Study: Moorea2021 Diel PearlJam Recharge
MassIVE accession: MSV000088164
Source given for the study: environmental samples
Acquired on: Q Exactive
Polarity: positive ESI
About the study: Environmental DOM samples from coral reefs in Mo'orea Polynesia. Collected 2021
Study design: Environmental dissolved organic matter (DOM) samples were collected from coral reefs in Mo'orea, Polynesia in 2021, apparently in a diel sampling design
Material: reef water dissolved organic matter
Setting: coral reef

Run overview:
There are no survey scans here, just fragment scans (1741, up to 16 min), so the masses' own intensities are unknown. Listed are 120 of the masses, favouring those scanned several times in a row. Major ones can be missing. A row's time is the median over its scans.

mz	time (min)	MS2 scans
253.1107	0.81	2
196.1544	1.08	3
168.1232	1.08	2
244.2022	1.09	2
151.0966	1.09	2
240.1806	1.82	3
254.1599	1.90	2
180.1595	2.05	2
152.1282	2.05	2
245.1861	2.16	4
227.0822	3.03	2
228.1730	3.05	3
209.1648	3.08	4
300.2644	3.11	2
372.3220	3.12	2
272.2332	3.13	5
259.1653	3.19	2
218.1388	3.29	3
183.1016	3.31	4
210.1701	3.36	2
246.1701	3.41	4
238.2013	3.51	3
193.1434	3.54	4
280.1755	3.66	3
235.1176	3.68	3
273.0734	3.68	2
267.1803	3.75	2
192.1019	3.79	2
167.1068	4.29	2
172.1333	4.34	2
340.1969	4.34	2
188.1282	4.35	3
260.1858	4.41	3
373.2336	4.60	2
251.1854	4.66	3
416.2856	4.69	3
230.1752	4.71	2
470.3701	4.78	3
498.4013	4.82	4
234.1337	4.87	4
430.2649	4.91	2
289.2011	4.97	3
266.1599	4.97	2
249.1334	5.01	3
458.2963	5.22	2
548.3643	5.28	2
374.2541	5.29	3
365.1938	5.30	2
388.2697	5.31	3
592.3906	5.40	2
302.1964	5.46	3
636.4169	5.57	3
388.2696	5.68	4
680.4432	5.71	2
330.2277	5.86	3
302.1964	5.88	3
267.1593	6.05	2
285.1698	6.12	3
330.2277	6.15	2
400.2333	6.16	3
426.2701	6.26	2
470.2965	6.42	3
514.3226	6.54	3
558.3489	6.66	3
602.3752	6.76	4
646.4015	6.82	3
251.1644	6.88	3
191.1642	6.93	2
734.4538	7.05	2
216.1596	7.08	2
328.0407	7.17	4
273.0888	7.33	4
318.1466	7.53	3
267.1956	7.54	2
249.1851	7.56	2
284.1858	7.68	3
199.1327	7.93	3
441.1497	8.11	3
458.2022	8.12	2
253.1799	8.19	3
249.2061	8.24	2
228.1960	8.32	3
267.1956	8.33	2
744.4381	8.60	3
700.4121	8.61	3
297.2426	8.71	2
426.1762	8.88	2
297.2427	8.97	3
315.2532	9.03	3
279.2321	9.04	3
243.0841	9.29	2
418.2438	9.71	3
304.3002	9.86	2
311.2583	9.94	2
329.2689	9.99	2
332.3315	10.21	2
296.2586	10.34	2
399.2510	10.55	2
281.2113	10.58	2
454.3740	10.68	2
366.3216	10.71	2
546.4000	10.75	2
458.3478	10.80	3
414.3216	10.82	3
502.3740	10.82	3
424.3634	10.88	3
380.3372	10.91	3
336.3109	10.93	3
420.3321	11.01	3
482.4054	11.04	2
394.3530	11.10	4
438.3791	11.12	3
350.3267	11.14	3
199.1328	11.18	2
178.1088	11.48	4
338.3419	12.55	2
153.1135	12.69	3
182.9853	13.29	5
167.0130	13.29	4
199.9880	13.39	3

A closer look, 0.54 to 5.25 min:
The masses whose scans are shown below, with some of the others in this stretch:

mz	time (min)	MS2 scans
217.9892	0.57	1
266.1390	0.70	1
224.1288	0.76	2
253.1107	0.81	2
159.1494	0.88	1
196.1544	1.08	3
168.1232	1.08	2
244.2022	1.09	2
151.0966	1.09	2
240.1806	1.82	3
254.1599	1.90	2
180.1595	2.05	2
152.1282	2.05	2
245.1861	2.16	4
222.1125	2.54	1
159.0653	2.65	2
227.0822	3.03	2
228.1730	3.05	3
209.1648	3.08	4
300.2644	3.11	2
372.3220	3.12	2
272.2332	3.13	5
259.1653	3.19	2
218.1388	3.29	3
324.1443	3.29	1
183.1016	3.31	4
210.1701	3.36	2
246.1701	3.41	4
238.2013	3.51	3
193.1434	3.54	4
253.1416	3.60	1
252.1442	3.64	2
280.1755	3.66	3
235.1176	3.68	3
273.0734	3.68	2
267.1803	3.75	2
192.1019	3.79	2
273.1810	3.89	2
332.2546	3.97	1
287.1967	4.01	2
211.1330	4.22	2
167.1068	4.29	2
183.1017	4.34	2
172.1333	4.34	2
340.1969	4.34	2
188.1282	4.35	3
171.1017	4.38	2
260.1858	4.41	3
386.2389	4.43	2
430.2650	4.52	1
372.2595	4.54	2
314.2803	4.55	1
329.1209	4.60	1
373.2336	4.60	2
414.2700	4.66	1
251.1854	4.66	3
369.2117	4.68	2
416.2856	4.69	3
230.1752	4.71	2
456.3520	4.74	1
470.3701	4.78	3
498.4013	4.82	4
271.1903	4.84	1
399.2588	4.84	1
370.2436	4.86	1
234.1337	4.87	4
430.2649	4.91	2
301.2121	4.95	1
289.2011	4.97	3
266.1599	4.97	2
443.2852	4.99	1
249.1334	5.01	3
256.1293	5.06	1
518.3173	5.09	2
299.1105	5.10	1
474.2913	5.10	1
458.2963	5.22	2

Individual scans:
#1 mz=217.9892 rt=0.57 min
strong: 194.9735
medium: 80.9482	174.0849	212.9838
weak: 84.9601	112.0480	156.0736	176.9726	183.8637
Likely inorganic or metal-containing ion.

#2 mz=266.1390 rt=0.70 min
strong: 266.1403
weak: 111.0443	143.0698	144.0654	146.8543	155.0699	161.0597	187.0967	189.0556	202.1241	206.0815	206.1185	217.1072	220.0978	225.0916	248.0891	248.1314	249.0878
Losses from the precursor: C2H6O to 220.0978, C2H4O2 to 206.1185, CH2O2 + H2O to 202.1241. Fragments: 220.0978 C12H14NO3+, 187.0967 C9H15O4+, 161.0597 C10H9O2+, 111.0443 C6H7O2+. Ion formula probably C14H20NO4+.

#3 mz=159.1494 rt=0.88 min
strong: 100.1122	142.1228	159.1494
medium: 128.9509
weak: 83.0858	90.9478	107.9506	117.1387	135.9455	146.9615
Losses from the precursor: NH3 to 142.1228. Fragments: 142.1228 C8H16NO+, 100.1122 C6H14N+, 83.0858 C6H11+. [M+H]+ of C8H18N2O; best candidate, uncertain: N-(6-aminohexyl)acetamide, CC(=O)NCCCCCCN.
Candidates for C8H18N2O [M+H]+, with the chance of each: N-(6-aminohexyl)acetamide, CC(=O)NCCCCCCN: 0.60 | none of these: 0.40

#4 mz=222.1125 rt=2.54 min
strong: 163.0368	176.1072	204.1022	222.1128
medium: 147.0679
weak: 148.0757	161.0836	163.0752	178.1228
Losses from the precursor: H2O to 204.1022, CH2O2 to 176.1072. Fragment formulas: 204.1022 C12H14NO2+, 178.1228 C11H16NO+, 176.1072 C11H14NO+, 163.0752 C10H11O2+, 148.0757 C9H10NO+. C12H16NO3+; most likely C12H15NO3 as [M+H]+. No structure assigned.

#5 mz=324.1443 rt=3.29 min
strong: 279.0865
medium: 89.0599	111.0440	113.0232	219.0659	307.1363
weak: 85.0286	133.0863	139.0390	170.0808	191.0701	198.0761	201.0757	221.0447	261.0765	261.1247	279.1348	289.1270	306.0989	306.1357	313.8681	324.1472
Losses from the precursor: C2H7N to 279.0865. Ion formula probably C16H22NO6+. This scan alone may not settle the call.

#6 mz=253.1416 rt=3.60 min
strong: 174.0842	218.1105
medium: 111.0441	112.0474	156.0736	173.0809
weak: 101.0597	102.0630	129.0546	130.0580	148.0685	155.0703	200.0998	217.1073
Small ions: 155.0703 C8H11O3+, 129.0546 C6H9O3+, 111.0441 C6H7O2+, 101.0597 C5H9O2+. Formula: undetermined. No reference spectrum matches.

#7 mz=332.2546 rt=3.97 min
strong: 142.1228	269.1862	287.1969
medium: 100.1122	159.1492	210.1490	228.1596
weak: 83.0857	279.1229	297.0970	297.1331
Losses from the precursor: C2H7N to 287.1969. Ion formula probably C16H34N3O4+.

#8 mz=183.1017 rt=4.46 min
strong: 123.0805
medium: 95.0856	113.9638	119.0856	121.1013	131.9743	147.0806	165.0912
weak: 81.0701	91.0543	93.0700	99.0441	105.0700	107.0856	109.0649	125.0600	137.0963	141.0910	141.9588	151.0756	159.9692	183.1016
Losses from the precursor: H2O to 165.0912, 2 H2O to 147.0806, C2H4O2 to 123.0805, CH2O2 + H2O to 119.0856. Assigned ions: 165.0912 C10H13O2+, 123.0805 C8H11O+, 95.0856 C7H11+. C10H15O3+; most likely C10H14O3 as [M+H]+. No structure assigned.

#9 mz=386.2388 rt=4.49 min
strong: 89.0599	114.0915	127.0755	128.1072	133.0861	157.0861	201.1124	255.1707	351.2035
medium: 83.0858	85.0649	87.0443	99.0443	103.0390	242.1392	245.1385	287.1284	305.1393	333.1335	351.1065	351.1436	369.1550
Assigned product ions: 133.0861 C6H13O3+, 127.0755 C7H11O2+, 89.0599 C4H9O2+. Ion formula C16H36NO9+; adduct and structure open. Likely class: Organooxygen compounds.

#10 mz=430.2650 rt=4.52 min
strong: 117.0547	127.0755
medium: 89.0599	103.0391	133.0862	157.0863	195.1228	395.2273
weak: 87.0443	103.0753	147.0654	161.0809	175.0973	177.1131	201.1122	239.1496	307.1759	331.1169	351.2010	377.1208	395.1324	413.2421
Fragments: 127.0755 C7H11O2+, 117.0547 C5H9O3+, 103.0391 C4H7O3+, 89.0599 C4H9O2+. C18H40NO10+; most likely C18H36O10 as [M+NH4]+. No structure assigned.

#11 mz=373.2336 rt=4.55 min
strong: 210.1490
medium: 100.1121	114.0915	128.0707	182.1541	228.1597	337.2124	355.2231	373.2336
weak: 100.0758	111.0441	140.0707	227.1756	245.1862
Assigned ions: 337.2124 C18H29N2O4+, 210.1490 C12H20NO2+, 182.1541 C11H20NO+. Ion formula C18H33N2O6+; adduct and structure open. Likely class: Carboxylic acids and derivatives.

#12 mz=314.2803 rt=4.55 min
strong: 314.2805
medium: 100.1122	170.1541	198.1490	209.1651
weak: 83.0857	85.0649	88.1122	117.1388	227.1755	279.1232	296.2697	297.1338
C17H36N3O2+; most likely C17H35N3O2 as [M+H]+. No structure assigned.
Candidates for C17H35N3O2 [M+H]+, with the chance of each: CCCCCNC(=O)CCCCC(=O)NCCCCCCN (in silico): 0.20 | none of these: 0.80

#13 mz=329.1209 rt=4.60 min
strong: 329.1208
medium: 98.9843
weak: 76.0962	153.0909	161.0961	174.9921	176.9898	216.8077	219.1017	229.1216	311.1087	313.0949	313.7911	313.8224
C13H22NaO8+; most likely C13H22O8 as [M+Na]+. No structure assigned. This ion alone may not settle the call.

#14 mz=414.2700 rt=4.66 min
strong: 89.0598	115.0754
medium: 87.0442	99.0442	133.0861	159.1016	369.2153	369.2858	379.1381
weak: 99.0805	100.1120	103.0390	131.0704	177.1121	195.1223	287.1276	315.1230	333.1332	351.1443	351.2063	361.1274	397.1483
Assigned product ions: 115.0754 C6H11O2+, 89.0598 C4H9O2+. C18H40NO9+; most likely C18H36O9 as [M+NH4]+. No structure assigned.
Candidates for C18H36O9 [M+NH4]+, with the chance of each: C=COCCOCCOCCOCCOCCOCCOCCOCCO: 0.27 | none of these: 0.73

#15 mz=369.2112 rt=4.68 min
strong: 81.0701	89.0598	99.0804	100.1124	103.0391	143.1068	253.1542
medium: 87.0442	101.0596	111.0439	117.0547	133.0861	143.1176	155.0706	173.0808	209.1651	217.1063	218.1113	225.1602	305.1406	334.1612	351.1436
Peaks explained: 143.1068 C8H15O2+, 103.0391 C4H7O3+, 99.0804 C6H11O+, 89.0598 C4H9O2+. Ion formula probably C16H33O9+.

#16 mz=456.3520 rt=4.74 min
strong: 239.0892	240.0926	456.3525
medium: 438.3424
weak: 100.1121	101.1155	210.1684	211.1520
Losses from the precursor: H2O to 438.3424. Small ions: 100.1121 C6H14N+. Formula: undetermined. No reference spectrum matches.

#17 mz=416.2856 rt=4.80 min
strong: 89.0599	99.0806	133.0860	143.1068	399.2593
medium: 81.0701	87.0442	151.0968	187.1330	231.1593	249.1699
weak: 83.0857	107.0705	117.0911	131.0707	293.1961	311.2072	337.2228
Assigned product ions: 143.1068 C8H15O2+, 133.0860 C6H13O3+, 89.0599 C4H9O2+. C18H42NO9+; most likely C18H38O9 as [M+NH4]+. No structure assigned. Likely class: Organooxygen compounds.

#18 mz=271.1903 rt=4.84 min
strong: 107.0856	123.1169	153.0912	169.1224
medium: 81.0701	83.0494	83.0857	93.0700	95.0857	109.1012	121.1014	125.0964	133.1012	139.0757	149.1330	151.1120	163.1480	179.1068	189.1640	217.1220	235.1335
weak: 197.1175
Assigned product ions: 153.0912 C9H13O2+, 123.1169 C9H15+, 107.0856 C8H11+. C15H27O4+; most likely C15H26O4 as [M+H]+. No structure assigned.

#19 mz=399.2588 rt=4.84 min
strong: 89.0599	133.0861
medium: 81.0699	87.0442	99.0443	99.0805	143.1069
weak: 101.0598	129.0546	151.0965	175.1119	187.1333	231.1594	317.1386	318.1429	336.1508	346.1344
Assigned product ions: 143.1069 C8H15O2+, 133.0861 C6H13O3+, 99.0805 C6H11O+, 89.0599 C4H9O2+, 87.0442 C4H7O2+, 81.0699 C6H9+. C18H39O9+; most likely C18H38O9 as [M+H]+. No structure assigned. Likely class: Organooxygen compounds.
Candidates for C18H38O9 [M+H]+, with the chance of each: CCC(CO)(COCCOCCOCCO)COCCOCCOCCO (in silico): 0.08 | CCC(COCCOCCO)(COCCOCCO)COCCOCCO: 0.05 | none of these: 0.87

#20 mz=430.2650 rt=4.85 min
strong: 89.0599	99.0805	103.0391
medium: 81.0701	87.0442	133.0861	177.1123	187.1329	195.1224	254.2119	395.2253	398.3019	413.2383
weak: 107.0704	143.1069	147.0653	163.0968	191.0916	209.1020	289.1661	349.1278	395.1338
Ion formula C18H40NO10+; adduct and structure open.

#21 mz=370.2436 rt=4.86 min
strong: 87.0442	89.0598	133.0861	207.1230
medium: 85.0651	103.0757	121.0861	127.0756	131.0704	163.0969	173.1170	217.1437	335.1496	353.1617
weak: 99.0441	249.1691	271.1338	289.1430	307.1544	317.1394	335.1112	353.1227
Assigned ions: 207.1230 C9H19O5+, 133.0861 C6H13O3+, 89.0598 C4H9O2+, 87.0442 C4H7O2+. C16H36NO8+; most likely C16H32O8 as [M+NH4]+. No structure assigned.

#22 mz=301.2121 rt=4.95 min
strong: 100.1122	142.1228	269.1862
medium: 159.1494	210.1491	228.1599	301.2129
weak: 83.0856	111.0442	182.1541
Fragments: 269.1862 C14H25N2O3+, 210.1491 C12H20NO2+, 142.1228 C8H16NO+, 100.1122 C6H14N+. C15H29N2O4+; most likely C15H28N2O4 as [M+H]+. No structure assigned. Likely class: Fatty Acyls.
Candidates for C15H28N2O4 [M+H]+, with the chance of each: CC(=O)NCCCCCCNC(=O)CCCCCC(=O)O (in silico): 0.06 | COC(=O)CCCCC(=O)NCCCCCCNC(C)=O (in silico): 0.06 | none of these: 0.88

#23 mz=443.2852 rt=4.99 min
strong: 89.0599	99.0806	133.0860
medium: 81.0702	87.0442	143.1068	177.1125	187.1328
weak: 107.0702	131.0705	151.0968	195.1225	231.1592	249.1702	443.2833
Peaks explained: 133.0860 C6H13O3+, 99.0806 C6H11O+, 89.0599 C4H9O2+. C20H43O10+; most likely C20H42O10 as [M+H]+. No structure assigned. Likely class: Organooxygen compounds.
Candidates for C20H42O10 [M+H]+, with the chance of each: CCC(CO)(COCCOCCOCCO)COCCOCCOCCOCCO (in silico): 0.08 | CCC(COCCOCCO)(COCCOCCO)COCCOCCOCCO: 0.07 | CCC(O)COCCOCCOCCOCCOCCOCCOCCOCCO: 0.04 | OCCOCCOCCOCCOCCCCC(O)COCCOCCOCCO (in silico): 0.03 | none of these: 0.78

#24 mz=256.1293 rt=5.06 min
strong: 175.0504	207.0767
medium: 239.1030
Fragment formulas: 239.1030 C11H15N2O4+, 207.0767 C10H11N2O3+, 175.0504 C9H7N2O2+. C11H18N3O4+; most likely C11H14N2O4 as [M+NH4]+. No structure assigned. Likely class: Benzene and substituted derivatives.
Candidates for C11H14N2O4 [M+NH4]+, with the chance of each: Obtucarbamate A, COC(=O)Nc1ccc(C)c(NC(=O)OC)c1: 0.21 | Obtucarbamate B, COC(=O)Nc1cccc(NC(=O)OC)c1C: 0.04 | none of these: 0.75

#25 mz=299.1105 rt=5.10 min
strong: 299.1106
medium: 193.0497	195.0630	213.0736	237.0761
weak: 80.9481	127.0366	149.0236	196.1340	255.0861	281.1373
Fragments: 213.0736 C8H14NaO5+, 195.0630 C8H12NaO4+, 193.0497 C10H9O4+, 149.0236 C8H5O3+, 127.0366 C4H8NaO3+. C12H20NaO7+; most likely C12H20O7 as [M+Na]+. No structure assigned.
Candidates for C12H20O7 [M+Na]+, with the chance of each: 3R-[3R-(3R-Hydroxybutyryloxy)-butyryloxy)buteric acid, CC(O)CC(=O)OC(C)CC(=O)OC(C)CC(=O)O: 0.15 | none of these: 0.85

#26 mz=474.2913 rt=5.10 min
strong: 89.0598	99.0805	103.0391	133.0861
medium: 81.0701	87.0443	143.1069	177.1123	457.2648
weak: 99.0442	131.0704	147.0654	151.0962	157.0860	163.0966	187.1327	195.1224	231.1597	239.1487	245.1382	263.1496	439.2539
Peaks explained: 133.0861 C6H13O3+, 103.0391 C4H7O3+, 99.0805 C6H11O+, 89.0598 C4H9O2+. C20H44NO11+; most likely C20H40O11 as [M+NH4]+. No structure assigned.

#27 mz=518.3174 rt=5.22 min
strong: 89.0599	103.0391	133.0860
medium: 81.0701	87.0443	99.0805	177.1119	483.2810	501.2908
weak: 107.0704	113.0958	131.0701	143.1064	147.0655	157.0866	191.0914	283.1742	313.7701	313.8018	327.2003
Peaks explained: 501.2908 C22H45O12+, 133.0860 C6H13O3+, 103.0391 C4H7O3+, 99.0805 C6H11O+, 89.0599 C4H9O2+, 87.0443 C4H7O2+. C22H48NO12+; most likely C22H44O12 as [M+NH4]+. No structure assigned.

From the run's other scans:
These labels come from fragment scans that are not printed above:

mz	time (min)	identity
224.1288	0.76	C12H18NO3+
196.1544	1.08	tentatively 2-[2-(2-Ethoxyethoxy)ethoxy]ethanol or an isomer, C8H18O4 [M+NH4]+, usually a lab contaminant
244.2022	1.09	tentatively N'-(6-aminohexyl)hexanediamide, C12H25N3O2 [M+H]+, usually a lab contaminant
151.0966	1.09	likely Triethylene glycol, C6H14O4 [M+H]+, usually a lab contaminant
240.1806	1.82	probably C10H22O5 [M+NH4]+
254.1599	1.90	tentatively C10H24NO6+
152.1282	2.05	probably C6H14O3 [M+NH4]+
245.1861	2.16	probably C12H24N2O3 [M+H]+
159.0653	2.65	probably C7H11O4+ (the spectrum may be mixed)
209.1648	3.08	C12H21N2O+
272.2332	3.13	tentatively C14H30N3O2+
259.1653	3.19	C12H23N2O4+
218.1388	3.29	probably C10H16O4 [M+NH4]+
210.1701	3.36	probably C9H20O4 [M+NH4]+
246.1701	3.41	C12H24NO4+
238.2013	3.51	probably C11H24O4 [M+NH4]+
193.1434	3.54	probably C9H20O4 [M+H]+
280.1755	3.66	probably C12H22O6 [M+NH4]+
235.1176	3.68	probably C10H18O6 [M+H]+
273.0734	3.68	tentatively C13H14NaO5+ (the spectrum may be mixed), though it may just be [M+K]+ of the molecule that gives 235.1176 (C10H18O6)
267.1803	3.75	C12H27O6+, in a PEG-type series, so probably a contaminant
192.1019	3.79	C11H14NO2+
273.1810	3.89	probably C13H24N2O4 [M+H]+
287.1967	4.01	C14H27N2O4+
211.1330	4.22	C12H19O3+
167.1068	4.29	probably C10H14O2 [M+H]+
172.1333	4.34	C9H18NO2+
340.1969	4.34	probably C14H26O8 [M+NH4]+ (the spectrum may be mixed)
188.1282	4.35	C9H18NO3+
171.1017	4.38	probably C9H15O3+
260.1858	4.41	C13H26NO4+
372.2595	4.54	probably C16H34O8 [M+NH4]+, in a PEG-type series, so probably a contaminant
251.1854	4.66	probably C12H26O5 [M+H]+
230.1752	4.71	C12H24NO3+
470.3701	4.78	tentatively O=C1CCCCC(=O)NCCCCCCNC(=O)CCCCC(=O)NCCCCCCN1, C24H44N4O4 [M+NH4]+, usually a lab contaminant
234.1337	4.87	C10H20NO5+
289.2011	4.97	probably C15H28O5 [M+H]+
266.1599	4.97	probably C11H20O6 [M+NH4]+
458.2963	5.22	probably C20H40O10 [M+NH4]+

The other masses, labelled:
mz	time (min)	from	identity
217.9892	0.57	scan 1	probably an inorganic or metal-containing ion
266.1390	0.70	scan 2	tentatively C14H20NO4+
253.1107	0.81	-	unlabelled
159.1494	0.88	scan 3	tentatively N-(6-aminohexyl)acetamide, C8H18N2O [M+H]+
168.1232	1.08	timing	probably [M+NH4]+ of the molecule that gives 151.0966 (likely Triethylene glycol), usually a lab contaminant
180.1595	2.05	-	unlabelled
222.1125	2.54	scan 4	probably C12H15NO3 [M+H]+
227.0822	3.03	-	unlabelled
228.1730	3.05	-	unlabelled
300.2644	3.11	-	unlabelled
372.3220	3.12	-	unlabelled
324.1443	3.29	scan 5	tentatively C16H22NO6+
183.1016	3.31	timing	probably [M+H-H2O]+ of the molecule that gives 218.1388 (C10H16O4)
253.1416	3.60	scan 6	unlabelled
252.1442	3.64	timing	probably [M+NH4]+ of the molecule that gives 235.1176 (C10H18O6)
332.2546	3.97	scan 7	tentatively C16H34N3O4+
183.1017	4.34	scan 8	probably C10H14O3 [M+H]+
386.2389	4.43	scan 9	C16H36NO9+, in a PEG-type series, so probably a contaminant
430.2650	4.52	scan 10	probably C18H36O10 [M+NH4]+, in a PEG-type series, so probably a contaminant
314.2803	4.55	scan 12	probably C17H35N3O2 [M+H]+
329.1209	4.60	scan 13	probably C13H22O8 [M+Na]+
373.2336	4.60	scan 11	C18H33N2O6+
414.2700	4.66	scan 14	probably C18H36O9 [M+NH4]+
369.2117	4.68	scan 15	tentatively C16H33O9+
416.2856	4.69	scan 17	probably C18H38O9 [M+NH4]+, in a PEG-type series, so probably a contaminant
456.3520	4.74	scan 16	unlabelled
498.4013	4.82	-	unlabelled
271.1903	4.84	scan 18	probably C15H26O4 [M+H]+
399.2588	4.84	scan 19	probably C18H38O9 [M+H]+, in a PEG-type series, so probably a contaminant
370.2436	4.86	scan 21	probably C16H32O8 [M+NH4]+
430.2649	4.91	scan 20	C18H40NO10+, in a PEG-type series, so probably a contaminant
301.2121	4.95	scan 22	probably C15H28N2O4 [M+H]+
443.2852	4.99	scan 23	probably C20H42O10 [M+H]+, in a PEG-type series, so probably a contaminant
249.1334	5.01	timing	probably [M+H]+ of the molecule that gives 266.1599 (C11H20O6)
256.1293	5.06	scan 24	probably C11H14N2O4 [M+NH4]+
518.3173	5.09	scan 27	probably C22H44O12 [M+NH4]+, in a PEG-type series, so probably a contaminant
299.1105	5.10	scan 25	probably C12H20O7 [M+Na]+
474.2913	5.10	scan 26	probably C20H40O11 [M+NH4]+, in a PEG-type series, so probably a contaminant

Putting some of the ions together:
- At 1.09 min, 2 masses probably come from one molecule, likely Triethylene glycol (C6H14O4), usually a lab contaminant: 151.0966 [M+H]+ and 168.1232 [M+NH4]+.
- At 3.29 min, 2 masses probably come from one molecule, C10H16O4: 218.1388 [M+NH4]+ and 183.1016 [M+H-H2O]+.
- At 3.68 min, 2 masses probably come from one molecule, C10H18O6: 235.1176 [M+H]+ and 252.1442 [M+NH4]+.
- At 4.97 min, 2 masses probably come from one molecule, C11H20O6: 266.1599 [M+NH4]+ and 249.1334 [M+H]+.